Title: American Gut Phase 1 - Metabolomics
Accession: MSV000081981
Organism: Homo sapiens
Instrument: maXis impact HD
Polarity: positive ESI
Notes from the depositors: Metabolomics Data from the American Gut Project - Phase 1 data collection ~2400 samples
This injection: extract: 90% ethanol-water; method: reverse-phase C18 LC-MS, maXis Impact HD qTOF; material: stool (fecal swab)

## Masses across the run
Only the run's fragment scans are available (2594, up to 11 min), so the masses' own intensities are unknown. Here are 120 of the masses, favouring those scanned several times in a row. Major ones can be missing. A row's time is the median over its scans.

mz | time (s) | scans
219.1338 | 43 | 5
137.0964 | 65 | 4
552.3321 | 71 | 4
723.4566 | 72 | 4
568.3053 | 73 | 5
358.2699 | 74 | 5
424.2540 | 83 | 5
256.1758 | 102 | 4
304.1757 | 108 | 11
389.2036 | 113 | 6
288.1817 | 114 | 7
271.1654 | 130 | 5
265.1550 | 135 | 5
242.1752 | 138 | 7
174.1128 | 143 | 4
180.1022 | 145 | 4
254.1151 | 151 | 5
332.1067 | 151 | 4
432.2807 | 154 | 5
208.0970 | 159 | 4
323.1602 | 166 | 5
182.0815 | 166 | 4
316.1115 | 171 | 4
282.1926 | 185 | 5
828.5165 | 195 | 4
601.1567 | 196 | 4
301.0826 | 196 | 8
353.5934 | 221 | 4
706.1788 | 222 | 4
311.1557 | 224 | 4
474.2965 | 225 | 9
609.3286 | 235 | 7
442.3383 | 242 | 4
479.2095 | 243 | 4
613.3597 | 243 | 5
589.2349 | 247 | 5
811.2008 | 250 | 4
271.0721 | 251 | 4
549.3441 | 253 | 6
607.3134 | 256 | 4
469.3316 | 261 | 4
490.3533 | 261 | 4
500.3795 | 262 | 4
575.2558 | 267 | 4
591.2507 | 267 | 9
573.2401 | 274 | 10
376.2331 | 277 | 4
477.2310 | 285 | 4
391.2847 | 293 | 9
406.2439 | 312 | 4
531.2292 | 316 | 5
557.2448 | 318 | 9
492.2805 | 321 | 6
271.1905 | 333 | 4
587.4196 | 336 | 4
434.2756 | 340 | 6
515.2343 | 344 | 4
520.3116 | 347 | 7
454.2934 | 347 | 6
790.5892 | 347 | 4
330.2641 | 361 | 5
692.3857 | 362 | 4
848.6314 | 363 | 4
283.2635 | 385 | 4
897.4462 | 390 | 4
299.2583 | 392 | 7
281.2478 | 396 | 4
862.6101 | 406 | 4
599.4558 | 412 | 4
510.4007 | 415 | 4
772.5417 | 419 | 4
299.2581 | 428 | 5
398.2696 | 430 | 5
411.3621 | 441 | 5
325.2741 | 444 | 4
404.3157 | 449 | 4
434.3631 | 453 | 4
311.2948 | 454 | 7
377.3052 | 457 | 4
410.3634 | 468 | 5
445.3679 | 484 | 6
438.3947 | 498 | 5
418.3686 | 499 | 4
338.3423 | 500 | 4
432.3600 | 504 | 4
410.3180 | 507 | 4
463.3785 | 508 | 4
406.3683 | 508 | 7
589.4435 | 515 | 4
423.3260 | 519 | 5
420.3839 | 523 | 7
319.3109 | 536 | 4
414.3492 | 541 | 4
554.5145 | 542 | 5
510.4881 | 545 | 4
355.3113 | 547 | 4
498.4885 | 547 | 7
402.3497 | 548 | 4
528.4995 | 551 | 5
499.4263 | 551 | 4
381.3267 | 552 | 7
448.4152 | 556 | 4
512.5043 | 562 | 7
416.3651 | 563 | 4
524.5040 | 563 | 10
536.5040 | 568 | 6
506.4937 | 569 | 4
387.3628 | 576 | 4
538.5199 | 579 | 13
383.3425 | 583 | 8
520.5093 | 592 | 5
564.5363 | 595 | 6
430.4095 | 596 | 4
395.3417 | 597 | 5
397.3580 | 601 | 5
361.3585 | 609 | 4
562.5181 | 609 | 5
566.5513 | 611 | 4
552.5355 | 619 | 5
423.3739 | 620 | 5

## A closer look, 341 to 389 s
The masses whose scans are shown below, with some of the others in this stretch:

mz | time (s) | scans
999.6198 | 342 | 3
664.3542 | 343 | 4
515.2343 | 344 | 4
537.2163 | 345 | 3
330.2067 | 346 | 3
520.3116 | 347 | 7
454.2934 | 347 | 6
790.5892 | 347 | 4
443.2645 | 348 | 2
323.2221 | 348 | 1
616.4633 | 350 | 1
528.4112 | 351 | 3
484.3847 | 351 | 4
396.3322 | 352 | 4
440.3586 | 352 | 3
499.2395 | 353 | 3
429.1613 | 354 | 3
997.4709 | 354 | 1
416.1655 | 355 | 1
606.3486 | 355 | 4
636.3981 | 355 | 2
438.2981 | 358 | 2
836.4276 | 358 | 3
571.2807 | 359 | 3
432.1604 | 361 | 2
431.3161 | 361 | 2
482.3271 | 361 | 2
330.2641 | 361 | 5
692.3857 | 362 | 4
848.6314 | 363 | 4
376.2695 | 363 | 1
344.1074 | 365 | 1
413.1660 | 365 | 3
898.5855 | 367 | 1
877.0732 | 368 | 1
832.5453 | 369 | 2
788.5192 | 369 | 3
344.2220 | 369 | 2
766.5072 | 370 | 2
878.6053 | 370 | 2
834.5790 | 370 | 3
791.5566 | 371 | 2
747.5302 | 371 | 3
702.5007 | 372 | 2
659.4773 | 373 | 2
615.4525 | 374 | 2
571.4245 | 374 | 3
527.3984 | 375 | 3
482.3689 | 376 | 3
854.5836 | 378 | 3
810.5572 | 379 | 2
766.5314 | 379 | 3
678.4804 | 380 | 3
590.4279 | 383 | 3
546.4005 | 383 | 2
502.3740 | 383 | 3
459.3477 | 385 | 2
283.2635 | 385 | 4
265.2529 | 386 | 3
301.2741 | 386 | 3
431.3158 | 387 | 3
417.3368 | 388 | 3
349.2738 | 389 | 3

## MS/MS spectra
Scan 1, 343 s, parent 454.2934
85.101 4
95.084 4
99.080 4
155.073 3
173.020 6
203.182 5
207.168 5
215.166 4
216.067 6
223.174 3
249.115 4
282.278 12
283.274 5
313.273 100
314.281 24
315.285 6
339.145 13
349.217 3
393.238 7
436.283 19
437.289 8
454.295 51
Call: LPE 16:0, C21H44NO7P, [M+H]+; lysophosphatidylethanolamine by its class-specific fragments. Branching and the place of the chain on the backbone are not determined.
Assigned peaks: 85.101 C6H13+; 436.283 C21H43NO6P+ loss of H2O; 454.295 C21H45NO7P+ precursor

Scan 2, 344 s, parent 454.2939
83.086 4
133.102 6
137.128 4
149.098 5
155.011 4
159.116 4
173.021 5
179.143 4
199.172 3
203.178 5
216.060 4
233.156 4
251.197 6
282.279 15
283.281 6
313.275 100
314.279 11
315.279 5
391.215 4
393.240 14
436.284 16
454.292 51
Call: LPE 16:0, C21H44NO7P, [M+H]+; lysophosphatidylethanolamine by its class-specific fragments.
Assigned peaks: 133.102 C10H13+; 173.021 C3H10O6P+; 179.143 C12H19O+; 282.279 C18H36NO+; 313.275 C19H37O3+; 393.240 C19H38O6P+ loss of C2H7NO; 436.284 C21H43NO6P+ loss of H2O; 454.292 C21H45NO7P+ precursor

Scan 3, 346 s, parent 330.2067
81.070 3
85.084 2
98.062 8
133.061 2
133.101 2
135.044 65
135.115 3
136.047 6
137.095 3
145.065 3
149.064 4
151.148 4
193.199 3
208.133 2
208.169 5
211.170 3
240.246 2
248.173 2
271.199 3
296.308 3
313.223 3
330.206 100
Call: Composition C20H28NO3+; not identified further. (p = 1.00). Class: Benzodioxoles.
Assigned peaks: 81.070 C6H9+; 135.044 C8H7O2+; 137.095 C9H13O+; 145.065 C10H9O+; 151.148 C11H19+; 208.169 C13H22NO+; 211.170 C13H23O2+; 330.206 C20H28NO3+ precursor

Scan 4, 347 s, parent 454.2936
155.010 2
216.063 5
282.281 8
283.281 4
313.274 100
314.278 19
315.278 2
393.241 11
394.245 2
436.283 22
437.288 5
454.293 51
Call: Lipid: LPE 16:0 (C21H44NO7P, [M+H]+). The spectrum gives chain length, not branching or attachment site.
Assigned peaks: 216.063 C5H15NO6P+; 313.274 C19H37O3+; 393.241 C19H38O6P+ loss of C2H7NO; 436.283 C21H43NO6P+ loss of H2O; 454.293 C21H45NO7P+ precursor

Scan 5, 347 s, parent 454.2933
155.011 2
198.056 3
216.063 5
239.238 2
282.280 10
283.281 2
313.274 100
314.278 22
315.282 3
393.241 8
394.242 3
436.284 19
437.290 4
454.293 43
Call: Level 3: LPE 16:0 | C21H44NO7P | [M+H]+. The spectrum gives chain length, not branching or attachment site.
Assigned peaks: 216.063 C5H15NO6P+; 282.280 C18H36NO+; 313.274 C19H37O3+; 393.241 C19H38O6P+ loss of C2H7NO; 436.284 C21H43NO6P+ loss of H2O; 454.293 C21H45NO7P+ precursor

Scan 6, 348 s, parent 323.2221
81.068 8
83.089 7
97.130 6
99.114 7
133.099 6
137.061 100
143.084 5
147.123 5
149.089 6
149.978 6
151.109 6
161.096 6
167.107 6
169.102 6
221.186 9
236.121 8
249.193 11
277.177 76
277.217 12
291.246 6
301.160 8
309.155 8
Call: C19H31O4+; most likely C19H30O4 as [M+H]+. No structure assigned. (p = 0.80).
Assigned peaks: 137.061 C8H9O2+; 161.096 C11H13O+; 167.107 C10H15O2+; 169.102 C13H13+; 277.217 C18H29O2+ loss of CH2O2
Candidates for C19H30O4 [M+H]+, with the chance of each: Rapanone, CCCCCCCCCCCCCC1=C(O)C(=O)C=C(O)C1=O, p=0.19; 8-Gingerol, CCCCCCCC(O)CC(=O)CCc1ccc(O)c(OC)c1, p=0.06; COc1cc(CC(O)C(=O)CC(C)CCCC(C)C)ccc1O, p=0.04; none of these, p=0.71

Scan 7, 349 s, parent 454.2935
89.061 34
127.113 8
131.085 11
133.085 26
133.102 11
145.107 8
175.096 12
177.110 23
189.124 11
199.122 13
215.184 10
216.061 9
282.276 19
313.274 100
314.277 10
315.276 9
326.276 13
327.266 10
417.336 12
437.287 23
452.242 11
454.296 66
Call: LPE 16:0, C21H44NO7P, [M+H]+; lysophosphatidylethanolamine by its class-specific fragments.
Assigned peaks: 89.061 C4H9O2+; 131.085 C10H11+; 133.102 C10H13+; 175.096 C8H15O4+; 313.274 C19H37O3+; 454.296 C21H45NO7P+ precursor

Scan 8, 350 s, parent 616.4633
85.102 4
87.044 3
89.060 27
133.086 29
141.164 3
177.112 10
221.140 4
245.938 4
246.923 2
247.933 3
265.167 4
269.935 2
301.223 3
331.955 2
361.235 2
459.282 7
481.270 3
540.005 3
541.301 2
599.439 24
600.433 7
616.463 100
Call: Composition C30H66NO11+; not identified further. (p = 0.98).
Assigned peaks: 85.102 C6H13+; 87.044 C4H7O2+; 89.060 C4H9O2+; 133.086 C6H13O3+; 141.164 C10H21+; 177.112 C8H17O4+; 221.140 C13H19NO2+•; 459.282 C20H43O11+; 599.439 C30H63O11+ loss of NH3; 600.433 C29H62NO11+ loss of CH4; 616.463 C30H66NO11+ precursor

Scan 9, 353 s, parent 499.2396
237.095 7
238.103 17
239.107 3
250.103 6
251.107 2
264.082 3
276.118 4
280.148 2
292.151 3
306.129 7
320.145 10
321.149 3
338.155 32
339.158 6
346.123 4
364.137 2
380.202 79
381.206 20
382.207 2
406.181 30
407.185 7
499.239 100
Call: Likely CC(C)c1c(C(=O)Nc2ccccc2)c(-c2ccccc2)c(-c2ccc(F)cc2)n1CCCCC(=O)O (C31H31FN2O3, [M+H]+). (p = 0.73). Class: Pyrroles.
Assigned peaks: 238.103 C16H13FN+; 250.103 C17H13FN+; 276.118 C19H15FN+; 292.151 C20H19FN+; 499.239 C31H32FN2O3+ precursor
Candidates for C31H31FN2O3 [M+H]+, with the chance of each: CC(C)c1c(C(=O)Nc2ccccc2)c(-c2ccccc2)c(-c2ccc(F)cc2)n1CCCCC(=O)O, p=0.73; none of these, p=0.27

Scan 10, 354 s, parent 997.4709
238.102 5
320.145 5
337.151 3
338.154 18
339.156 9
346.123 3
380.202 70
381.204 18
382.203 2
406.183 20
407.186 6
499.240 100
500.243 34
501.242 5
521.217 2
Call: Appears at about the same time as scan 9, and the two masses fit one molecule, C31H31FN2O3, as [M+H]+ there and [2M+H]+ here. The ion is then C62H63F2N4O6+.
Assigned peaks: 238.102 C16H13FN+; 338.154 C24H20NO+; 406.183 C22H26F2NO4+

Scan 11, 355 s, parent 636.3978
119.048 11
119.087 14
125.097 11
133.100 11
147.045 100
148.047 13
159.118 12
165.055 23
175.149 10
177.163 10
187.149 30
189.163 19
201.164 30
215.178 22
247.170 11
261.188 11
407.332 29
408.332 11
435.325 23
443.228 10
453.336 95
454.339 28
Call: Small ions: 159.118 C12H15+, 125.097 C8H13O+. Formula: undetermined. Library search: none.

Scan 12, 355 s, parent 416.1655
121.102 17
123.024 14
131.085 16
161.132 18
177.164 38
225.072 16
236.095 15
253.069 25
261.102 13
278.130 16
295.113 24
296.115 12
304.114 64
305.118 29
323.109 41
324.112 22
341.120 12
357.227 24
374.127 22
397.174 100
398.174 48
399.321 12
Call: Small ions: 161.132 C12H17+, 131.085 C10H11+. Formula: undetermined. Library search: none.

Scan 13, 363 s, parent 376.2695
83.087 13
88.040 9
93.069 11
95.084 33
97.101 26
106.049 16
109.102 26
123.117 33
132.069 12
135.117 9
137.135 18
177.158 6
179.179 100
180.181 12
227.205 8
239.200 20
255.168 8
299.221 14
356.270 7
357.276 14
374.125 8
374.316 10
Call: Composition C19H38NO6+; not identified further. (p = 0.95).
Assigned peaks: 97.101 C7H13+; 109.102 C8H13+; 123.117 C9H15+; 135.117 C10H15+; 179.179 C13H23+; 299.221 C17H31O4+ loss of C2H7NO2

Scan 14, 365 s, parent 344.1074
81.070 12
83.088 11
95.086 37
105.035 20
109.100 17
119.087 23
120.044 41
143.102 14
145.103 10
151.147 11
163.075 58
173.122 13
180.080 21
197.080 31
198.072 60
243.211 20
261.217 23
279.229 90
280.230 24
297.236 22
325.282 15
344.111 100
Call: Small ions: 95.086 C7H11+, 81.070 C6H9+. Formula: undetermined. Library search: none.

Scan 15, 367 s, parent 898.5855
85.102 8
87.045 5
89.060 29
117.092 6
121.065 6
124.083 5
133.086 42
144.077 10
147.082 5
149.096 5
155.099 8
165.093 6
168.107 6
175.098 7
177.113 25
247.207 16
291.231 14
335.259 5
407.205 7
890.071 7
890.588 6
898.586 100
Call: Small ions: 149.096 C10H13O+, 144.077 C5H10N3O2+, 133.086 C6H13O3+, 121.065 C8H9O+, 89.060 C4H9O2+. Commonly read as 133.086 (polyethylene glycol unit), 89.060 (polyethylene glycol unit), though other structures fit. Formula: undetermined. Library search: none.

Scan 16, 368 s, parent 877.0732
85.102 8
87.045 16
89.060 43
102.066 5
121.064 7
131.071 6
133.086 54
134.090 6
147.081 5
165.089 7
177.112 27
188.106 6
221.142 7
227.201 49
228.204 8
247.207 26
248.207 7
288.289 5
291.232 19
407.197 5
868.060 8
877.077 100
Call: Small ions: 133.086 C6H13O3+, 131.071 C6H11O3+, 121.064 C8H9O+, 102.066 C3H8N3O+, 89.060 C4H9O2+, 87.045 C4H7O2+, 85.102 C6H13+. Commonly read as 133.086 (polyethylene glycol unit), 89.060 (polyethylene glycol unit), though other structures fit. Formula: undetermined. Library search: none.

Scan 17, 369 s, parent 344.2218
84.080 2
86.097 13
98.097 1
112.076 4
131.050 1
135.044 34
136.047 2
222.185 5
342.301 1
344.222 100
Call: Putatively Piperolein B (C21H29NO3, [M+H]+): O=C(CCCCCCC=Cc1ccc2c(c1)OCO2)N1CCCCC1 A positional isomer or stereoisomer could give the same spectrum.
Assigned peaks: 84.080 C5H10N+ tetrahydropyridinium (piperidine type); 86.097 C5H12N+; 98.097 C6H12N+; 112.076 C6H10NO+; 135.044 C8H7O2+; 222.185 C14H24NO+; 344.222 C21H30NO3+ precursor

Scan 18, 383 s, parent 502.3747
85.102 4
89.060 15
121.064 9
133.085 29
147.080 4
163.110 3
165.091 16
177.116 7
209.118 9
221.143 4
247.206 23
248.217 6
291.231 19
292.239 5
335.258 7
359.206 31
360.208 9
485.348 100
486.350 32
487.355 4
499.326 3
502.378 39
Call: C27H52NO7+; most likely C27H48O7 as [M+NH4]+. No structure assigned. (p = 0.86).
Assigned peaks: 85.102 C6H13+; 165.091 C10H13O2+; 209.118 C12H17O3+; 247.206 C17H27O+; 359.206 C18H31O7+; 485.348 C27H49O7+ loss of NH3; 502.378 C27H52NO7+ precursor
Candidates for C27H48O7 [M+NH4]+, with the chance of each: CCCCCCC(C)(C)c1ccc(OCCOCCOCCOCCOCCOCCO)cc1, p=0.13; CCCCCCCCCc1ccc(OCCOCCOCCOCCOCCOCCO)cc1, p=0.12; none of these, p=0.75

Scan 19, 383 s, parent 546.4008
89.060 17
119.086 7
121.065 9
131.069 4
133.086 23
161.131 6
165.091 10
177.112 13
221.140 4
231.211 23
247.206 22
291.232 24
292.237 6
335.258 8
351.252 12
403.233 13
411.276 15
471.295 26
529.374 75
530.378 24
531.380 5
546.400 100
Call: C29H56NO8+; most likely C29H52O8 as [M+NH4]+. No structure assigned. (p = 0.75). Class: Phenol ethers.
Assigned peaks: 119.086 C9H11+; 121.065 C8H9O+; 131.069 C6H11O3+; 165.091 C10H13O2+; 231.211 C17H27+; 247.206 C17H27O+; 291.232 C19H31O2+; 403.233 C20H35O8+; 529.374 C29H53O8+ loss of NH3; 546.400 C29H56NO8+ precursor
Candidates for C29H52O8 [M+NH4]+, with the chance of each: CCCCCCCCCc1ccc(OCCOCCOCCOCCOCCOCCOCCO)cc1, p=0.38; CCCCCCCCCc1ccccc1OCCOCCOCCOCCOCCOCCOCCO, p=0.05; none of these, p=0.57

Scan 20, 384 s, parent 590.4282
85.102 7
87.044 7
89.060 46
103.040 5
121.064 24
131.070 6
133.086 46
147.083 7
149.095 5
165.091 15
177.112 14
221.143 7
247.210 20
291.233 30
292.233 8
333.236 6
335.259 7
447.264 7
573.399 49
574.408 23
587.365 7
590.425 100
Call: C31H60NO9+; most likely C31H56O9 as [M+NH4]+. No structure assigned. (p = 0.77).
Assigned peaks: 85.102 C6H13+; 87.044 C4H7O2+; 121.064 C8H9O+; 131.070 C6H11O3+; 165.091 C10H13O2+; 573.399 C31H57O9+ loss of NH3
Candidates for C31H56O9 [M+NH4]+, with the chance of each: CCCCCCC(C)(C)c1ccc(OCCOCCOCCOCCOCCOCCOCCOCCO)cc1, p=0.19; CCCCCCCCCc1ccc(OCCOCCOCCOCCOCCOCCOCCOCCO)cc1, p=0.18; none of these, p=0.63

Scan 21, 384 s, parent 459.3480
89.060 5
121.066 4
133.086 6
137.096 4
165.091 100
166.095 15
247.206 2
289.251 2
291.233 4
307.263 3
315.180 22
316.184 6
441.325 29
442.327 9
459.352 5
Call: C29H47O4+; most likely C29H46O4 as [M+H]+. No structure assigned. (p = 0.73).
Assigned peaks: 165.091 C10H13O2+; 459.352 C29H47O4+ precursor

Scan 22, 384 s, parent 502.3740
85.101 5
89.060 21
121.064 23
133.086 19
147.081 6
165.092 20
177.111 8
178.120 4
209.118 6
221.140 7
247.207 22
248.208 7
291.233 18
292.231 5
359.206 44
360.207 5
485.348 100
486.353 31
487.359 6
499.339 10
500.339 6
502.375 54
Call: C27H52NO7+; most likely C27H48O7 as [M+NH4]+. No structure assigned. (p = 0.83).
Assigned peaks: 85.101 C6H13+; 121.064 C8H9O+; 147.081 C10H11O+; 165.092 C10H13O2+; 209.118 C12H17O3+; 247.207 C17H27O+; 359.206 C18H31O7+; 485.348 C27H49O7+ loss of NH3; 502.375 C27H52NO7+ precursor
Candidates for C27H48O7 [M+NH4]+, with the chance of each: CCCCCCC(C)(C)c1ccc(OCCOCCOCCOCCOCCOCCO)cc1, p=0.50; none of these, p=0.50

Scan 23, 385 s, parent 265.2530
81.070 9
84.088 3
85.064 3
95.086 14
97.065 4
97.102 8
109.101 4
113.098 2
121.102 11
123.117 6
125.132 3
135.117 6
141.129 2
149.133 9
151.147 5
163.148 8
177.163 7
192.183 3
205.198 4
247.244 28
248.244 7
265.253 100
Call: Composition C18H33O+; not identified further. (p = 1.00). Class: Fatty Acyls.
Assigned peaks: 81.070 C6H9+; 95.086 C7H11+; 97.065 C6H9O+; 97.102 C7H13+; 109.101 C8H13+; 121.102 C9H13+; 123.117 C9H15+; 125.132 C9H17+; 135.117 C10H15+; 141.129 C9H17O+; 149.133 C11H17+; 163.148 C12H19+; 177.163 C13H21+ loss of C5H12O; 265.253 C18H33O+ precursor

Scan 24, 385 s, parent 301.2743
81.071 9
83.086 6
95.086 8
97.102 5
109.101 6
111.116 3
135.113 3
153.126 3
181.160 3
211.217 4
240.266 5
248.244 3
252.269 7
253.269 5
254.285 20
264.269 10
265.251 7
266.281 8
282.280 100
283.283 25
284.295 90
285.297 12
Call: Tentative composition C18H37O3+. Much of the strong signal is not assigned to this ion.

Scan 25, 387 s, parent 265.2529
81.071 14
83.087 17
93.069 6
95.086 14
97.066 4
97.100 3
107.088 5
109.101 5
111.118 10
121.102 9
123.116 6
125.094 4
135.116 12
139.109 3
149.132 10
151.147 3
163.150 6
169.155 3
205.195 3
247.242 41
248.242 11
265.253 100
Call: Composition C18H33O+; not identified further. (p = 0.98). Class: Fatty Acyls. This scan alone may not settle the call.
Assigned peaks: 93.069 C7H9+; 95.086 C7H11+; 97.066 C6H9O+; 109.101 C8H13+; 111.118 C8H15+; 121.102 C9H13+; 123.116 C9H15+; 135.116 C10H15+; 149.132 C11H17+; 205.195 C15H25+ loss of C3H8O; 247.242 C18H31+ loss of H2O; 265.253 C18H33O+ precursor

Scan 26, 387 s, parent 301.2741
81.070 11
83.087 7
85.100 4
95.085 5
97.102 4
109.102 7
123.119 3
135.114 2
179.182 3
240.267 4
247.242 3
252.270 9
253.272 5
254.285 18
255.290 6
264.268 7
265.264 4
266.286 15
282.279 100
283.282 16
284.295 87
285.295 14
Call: Tentative composition C18H37O3+. Much of the strong signal is not assigned to this ion.

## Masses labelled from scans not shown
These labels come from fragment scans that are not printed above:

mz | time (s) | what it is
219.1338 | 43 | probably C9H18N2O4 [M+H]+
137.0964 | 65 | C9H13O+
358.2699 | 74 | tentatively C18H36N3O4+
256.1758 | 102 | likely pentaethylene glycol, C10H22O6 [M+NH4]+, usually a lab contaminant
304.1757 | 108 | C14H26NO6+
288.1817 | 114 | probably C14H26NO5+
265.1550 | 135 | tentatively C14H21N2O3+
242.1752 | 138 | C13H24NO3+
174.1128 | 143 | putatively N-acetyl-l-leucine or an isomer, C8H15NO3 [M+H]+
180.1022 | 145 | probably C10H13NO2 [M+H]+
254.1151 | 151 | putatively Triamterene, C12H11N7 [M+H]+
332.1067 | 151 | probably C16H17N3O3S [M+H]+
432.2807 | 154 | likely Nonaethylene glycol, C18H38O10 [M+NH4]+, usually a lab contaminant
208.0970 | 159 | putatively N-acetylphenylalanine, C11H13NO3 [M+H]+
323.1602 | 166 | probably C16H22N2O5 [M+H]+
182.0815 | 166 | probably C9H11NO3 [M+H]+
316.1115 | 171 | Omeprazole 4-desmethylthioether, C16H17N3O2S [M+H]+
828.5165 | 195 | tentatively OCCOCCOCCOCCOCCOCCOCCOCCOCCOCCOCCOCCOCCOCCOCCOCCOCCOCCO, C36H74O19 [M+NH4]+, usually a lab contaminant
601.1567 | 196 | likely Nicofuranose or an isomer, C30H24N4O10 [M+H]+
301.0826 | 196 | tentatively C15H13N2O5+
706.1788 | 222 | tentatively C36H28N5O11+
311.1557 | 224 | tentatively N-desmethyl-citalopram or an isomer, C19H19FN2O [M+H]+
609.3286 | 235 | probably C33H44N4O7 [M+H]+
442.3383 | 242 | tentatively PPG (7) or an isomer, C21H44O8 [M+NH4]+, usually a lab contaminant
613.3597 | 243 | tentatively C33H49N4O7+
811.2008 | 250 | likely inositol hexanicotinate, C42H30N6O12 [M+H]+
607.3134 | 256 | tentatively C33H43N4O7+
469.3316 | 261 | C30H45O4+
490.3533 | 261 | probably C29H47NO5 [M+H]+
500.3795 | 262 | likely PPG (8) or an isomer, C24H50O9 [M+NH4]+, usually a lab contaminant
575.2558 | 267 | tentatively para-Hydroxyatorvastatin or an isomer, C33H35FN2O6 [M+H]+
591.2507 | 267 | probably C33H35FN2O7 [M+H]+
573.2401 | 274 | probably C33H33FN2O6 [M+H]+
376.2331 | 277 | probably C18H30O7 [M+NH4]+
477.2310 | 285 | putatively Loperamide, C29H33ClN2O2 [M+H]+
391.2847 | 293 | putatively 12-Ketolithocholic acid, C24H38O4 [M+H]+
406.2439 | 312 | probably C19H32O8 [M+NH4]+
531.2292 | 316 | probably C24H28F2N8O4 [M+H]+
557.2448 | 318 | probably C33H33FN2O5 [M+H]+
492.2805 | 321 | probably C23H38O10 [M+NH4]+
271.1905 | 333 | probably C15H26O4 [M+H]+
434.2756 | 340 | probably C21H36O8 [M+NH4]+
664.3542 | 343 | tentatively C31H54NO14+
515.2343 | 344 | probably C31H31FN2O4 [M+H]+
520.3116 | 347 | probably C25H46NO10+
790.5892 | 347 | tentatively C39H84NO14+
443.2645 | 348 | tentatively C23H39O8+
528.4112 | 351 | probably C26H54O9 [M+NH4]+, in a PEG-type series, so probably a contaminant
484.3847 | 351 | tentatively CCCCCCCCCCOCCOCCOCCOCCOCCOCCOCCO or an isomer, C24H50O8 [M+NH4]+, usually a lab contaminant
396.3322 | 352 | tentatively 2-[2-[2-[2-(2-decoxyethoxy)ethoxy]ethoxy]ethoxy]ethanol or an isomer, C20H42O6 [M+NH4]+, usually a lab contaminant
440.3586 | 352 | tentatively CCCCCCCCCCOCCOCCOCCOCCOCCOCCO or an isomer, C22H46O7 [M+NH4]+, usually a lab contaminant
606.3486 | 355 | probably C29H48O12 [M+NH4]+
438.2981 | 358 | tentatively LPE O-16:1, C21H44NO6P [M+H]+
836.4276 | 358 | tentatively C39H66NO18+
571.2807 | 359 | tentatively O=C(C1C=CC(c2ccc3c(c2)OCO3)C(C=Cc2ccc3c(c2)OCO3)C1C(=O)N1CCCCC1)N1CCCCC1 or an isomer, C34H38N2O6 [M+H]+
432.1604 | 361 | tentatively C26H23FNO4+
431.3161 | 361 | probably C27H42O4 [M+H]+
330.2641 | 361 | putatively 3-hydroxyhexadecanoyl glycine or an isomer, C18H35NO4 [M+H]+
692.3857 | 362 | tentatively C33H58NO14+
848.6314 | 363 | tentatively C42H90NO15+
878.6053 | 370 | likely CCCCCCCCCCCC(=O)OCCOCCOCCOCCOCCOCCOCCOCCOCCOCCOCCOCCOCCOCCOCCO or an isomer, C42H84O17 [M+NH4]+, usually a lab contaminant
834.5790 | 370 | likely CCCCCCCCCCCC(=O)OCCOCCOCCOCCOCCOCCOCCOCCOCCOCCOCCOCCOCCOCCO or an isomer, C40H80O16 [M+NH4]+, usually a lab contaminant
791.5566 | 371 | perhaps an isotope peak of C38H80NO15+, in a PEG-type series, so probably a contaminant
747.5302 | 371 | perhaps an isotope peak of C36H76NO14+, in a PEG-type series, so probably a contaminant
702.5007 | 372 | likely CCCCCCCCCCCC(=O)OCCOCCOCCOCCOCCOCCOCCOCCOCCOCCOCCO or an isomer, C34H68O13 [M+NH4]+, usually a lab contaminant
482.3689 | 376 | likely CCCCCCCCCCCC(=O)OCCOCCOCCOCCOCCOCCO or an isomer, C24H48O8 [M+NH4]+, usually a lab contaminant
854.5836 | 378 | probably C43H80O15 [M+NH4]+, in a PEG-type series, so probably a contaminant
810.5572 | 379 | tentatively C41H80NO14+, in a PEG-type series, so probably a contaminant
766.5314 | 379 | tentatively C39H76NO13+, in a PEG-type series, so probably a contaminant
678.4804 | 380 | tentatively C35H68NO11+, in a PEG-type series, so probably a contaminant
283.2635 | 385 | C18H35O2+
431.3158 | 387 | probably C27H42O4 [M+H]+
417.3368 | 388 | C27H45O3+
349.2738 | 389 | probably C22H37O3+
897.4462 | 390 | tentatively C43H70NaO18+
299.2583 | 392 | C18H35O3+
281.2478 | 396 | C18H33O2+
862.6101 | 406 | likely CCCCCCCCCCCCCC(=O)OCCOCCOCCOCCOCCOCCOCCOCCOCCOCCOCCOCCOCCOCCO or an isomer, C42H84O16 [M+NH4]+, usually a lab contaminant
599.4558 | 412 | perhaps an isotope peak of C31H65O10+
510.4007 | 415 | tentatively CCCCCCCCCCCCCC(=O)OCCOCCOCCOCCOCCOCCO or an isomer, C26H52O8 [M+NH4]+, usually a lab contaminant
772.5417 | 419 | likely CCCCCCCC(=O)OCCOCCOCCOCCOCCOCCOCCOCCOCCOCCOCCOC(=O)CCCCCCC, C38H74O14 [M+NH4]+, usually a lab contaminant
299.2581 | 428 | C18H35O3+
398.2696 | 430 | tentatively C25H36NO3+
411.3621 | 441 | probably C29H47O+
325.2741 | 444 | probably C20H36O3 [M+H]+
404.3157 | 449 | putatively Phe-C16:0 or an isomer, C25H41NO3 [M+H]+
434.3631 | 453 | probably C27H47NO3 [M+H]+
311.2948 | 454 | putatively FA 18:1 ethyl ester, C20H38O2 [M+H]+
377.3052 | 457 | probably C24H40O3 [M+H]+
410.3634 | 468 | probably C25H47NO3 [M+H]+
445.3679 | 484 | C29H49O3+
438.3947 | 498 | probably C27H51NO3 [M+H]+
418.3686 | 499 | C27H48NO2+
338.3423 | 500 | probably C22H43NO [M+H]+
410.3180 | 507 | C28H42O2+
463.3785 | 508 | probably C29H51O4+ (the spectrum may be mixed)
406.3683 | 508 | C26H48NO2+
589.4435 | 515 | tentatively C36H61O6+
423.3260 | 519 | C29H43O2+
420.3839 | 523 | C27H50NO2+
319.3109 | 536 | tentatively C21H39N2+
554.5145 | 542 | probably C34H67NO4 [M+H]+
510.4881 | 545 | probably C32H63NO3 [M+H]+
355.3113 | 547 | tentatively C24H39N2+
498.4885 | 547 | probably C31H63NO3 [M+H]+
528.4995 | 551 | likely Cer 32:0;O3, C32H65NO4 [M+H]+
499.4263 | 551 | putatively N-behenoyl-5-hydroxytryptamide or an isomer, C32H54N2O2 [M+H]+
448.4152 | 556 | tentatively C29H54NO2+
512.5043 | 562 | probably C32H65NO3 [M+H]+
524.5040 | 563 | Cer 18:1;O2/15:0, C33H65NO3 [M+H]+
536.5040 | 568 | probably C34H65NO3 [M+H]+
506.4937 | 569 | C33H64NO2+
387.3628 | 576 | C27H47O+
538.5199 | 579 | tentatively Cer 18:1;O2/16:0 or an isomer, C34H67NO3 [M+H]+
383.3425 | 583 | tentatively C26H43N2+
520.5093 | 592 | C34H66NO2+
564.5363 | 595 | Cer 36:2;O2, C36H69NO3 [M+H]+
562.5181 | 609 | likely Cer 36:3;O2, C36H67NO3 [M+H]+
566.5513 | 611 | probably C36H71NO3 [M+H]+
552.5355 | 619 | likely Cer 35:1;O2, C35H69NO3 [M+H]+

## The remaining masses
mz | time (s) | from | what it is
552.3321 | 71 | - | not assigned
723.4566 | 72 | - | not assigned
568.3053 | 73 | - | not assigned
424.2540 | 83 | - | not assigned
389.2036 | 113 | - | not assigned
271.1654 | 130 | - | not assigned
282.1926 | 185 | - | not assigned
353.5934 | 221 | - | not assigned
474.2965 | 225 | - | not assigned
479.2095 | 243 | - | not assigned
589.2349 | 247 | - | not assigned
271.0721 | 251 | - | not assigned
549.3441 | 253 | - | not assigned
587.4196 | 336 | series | likely an ethoxylated polymer, one of a series with steps of C2H4O
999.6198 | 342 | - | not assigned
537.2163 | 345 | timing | probably [M+Na]+ of the molecule that gives 515.2343 (C31H31FN2O4)
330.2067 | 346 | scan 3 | C20H28NO3+
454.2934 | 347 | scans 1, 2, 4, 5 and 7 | LPE 16:0, C21H44NO7P [M+H]+
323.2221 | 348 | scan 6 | probably C19H30O4 [M+H]+
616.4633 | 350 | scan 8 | C30H66NO11+, in a PEG-type series, so probably a contaminant
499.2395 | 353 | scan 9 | likely CC(C)c1c(C(=O)Nc2ccccc2)c(-c2ccccc2)c(-c2ccc(F)cc2)n1CCCCC(=O)O, C31H31FN2O3 [M+H]+
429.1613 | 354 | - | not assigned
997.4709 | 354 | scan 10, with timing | probably [2M+H]+ of the molecule that gives 499.2395 (C31H31FN2O3)
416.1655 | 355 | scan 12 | not assigned
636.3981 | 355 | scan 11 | not assigned
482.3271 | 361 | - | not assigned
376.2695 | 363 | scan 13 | C19H38NO6+
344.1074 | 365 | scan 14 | not assigned
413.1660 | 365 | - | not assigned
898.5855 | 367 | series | likely an ethoxylated polymer, one of a series with steps of C2H4O
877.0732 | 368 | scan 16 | not assigned
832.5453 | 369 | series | likely an ethoxylated polymer, one of a series with steps of C2H4O
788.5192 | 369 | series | likely an ethoxylated polymer, one of a series with steps of C2H4O
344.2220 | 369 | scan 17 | putatively Piperolein B, C21H29NO3 [M+H]+
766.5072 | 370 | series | likely an ethoxylated polymer, one of a series with steps of C2H4O
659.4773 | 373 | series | likely an ethoxylated polymer, one of a series with steps of C2H4O
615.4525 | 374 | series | likely an ethoxylated polymer, one of a series with steps of C2H4O
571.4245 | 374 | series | likely an ethoxylated polymer, one of a series with steps of C2H4O
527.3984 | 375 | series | likely an ethoxylated polymer, one of a series with steps of C2H4O
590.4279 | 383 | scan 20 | probably C31H56O9 [M+NH4]+, in a PEG-type series, so probably a contaminant
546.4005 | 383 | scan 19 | probably C29H52O8 [M+NH4]+, in a PEG-type series, so probably a contaminant
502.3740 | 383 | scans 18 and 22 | probably C27H48O7 [M+NH4]+, in a PEG-type series, so probably a contaminant
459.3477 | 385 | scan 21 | probably C29H46O4 [M+H]+
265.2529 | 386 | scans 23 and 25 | C18H33O+
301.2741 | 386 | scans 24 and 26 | tentatively C18H37O3+ (the spectrum may be mixed)
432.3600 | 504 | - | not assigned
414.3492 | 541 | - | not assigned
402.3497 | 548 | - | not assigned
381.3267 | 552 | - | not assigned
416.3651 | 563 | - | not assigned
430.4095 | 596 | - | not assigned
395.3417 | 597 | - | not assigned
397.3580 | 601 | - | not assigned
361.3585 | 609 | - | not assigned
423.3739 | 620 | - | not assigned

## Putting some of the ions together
- At 344 s, 2 masses probably come from one molecule, C31H31FN2O4: 515.2343 [M+H]+ and 537.2163 [M+Na]+.
- At 353 s, 2 masses probably come from one molecule, likely CC(C)c1c(C(=O)Nc2ccccc2)c(-c2ccccc2)c(-c2ccc(F)cc2)n1CCCCC(=O)O (C31H31FN2O3): 499.2395 [M+H]+ and 997.4709 [2M+H]+.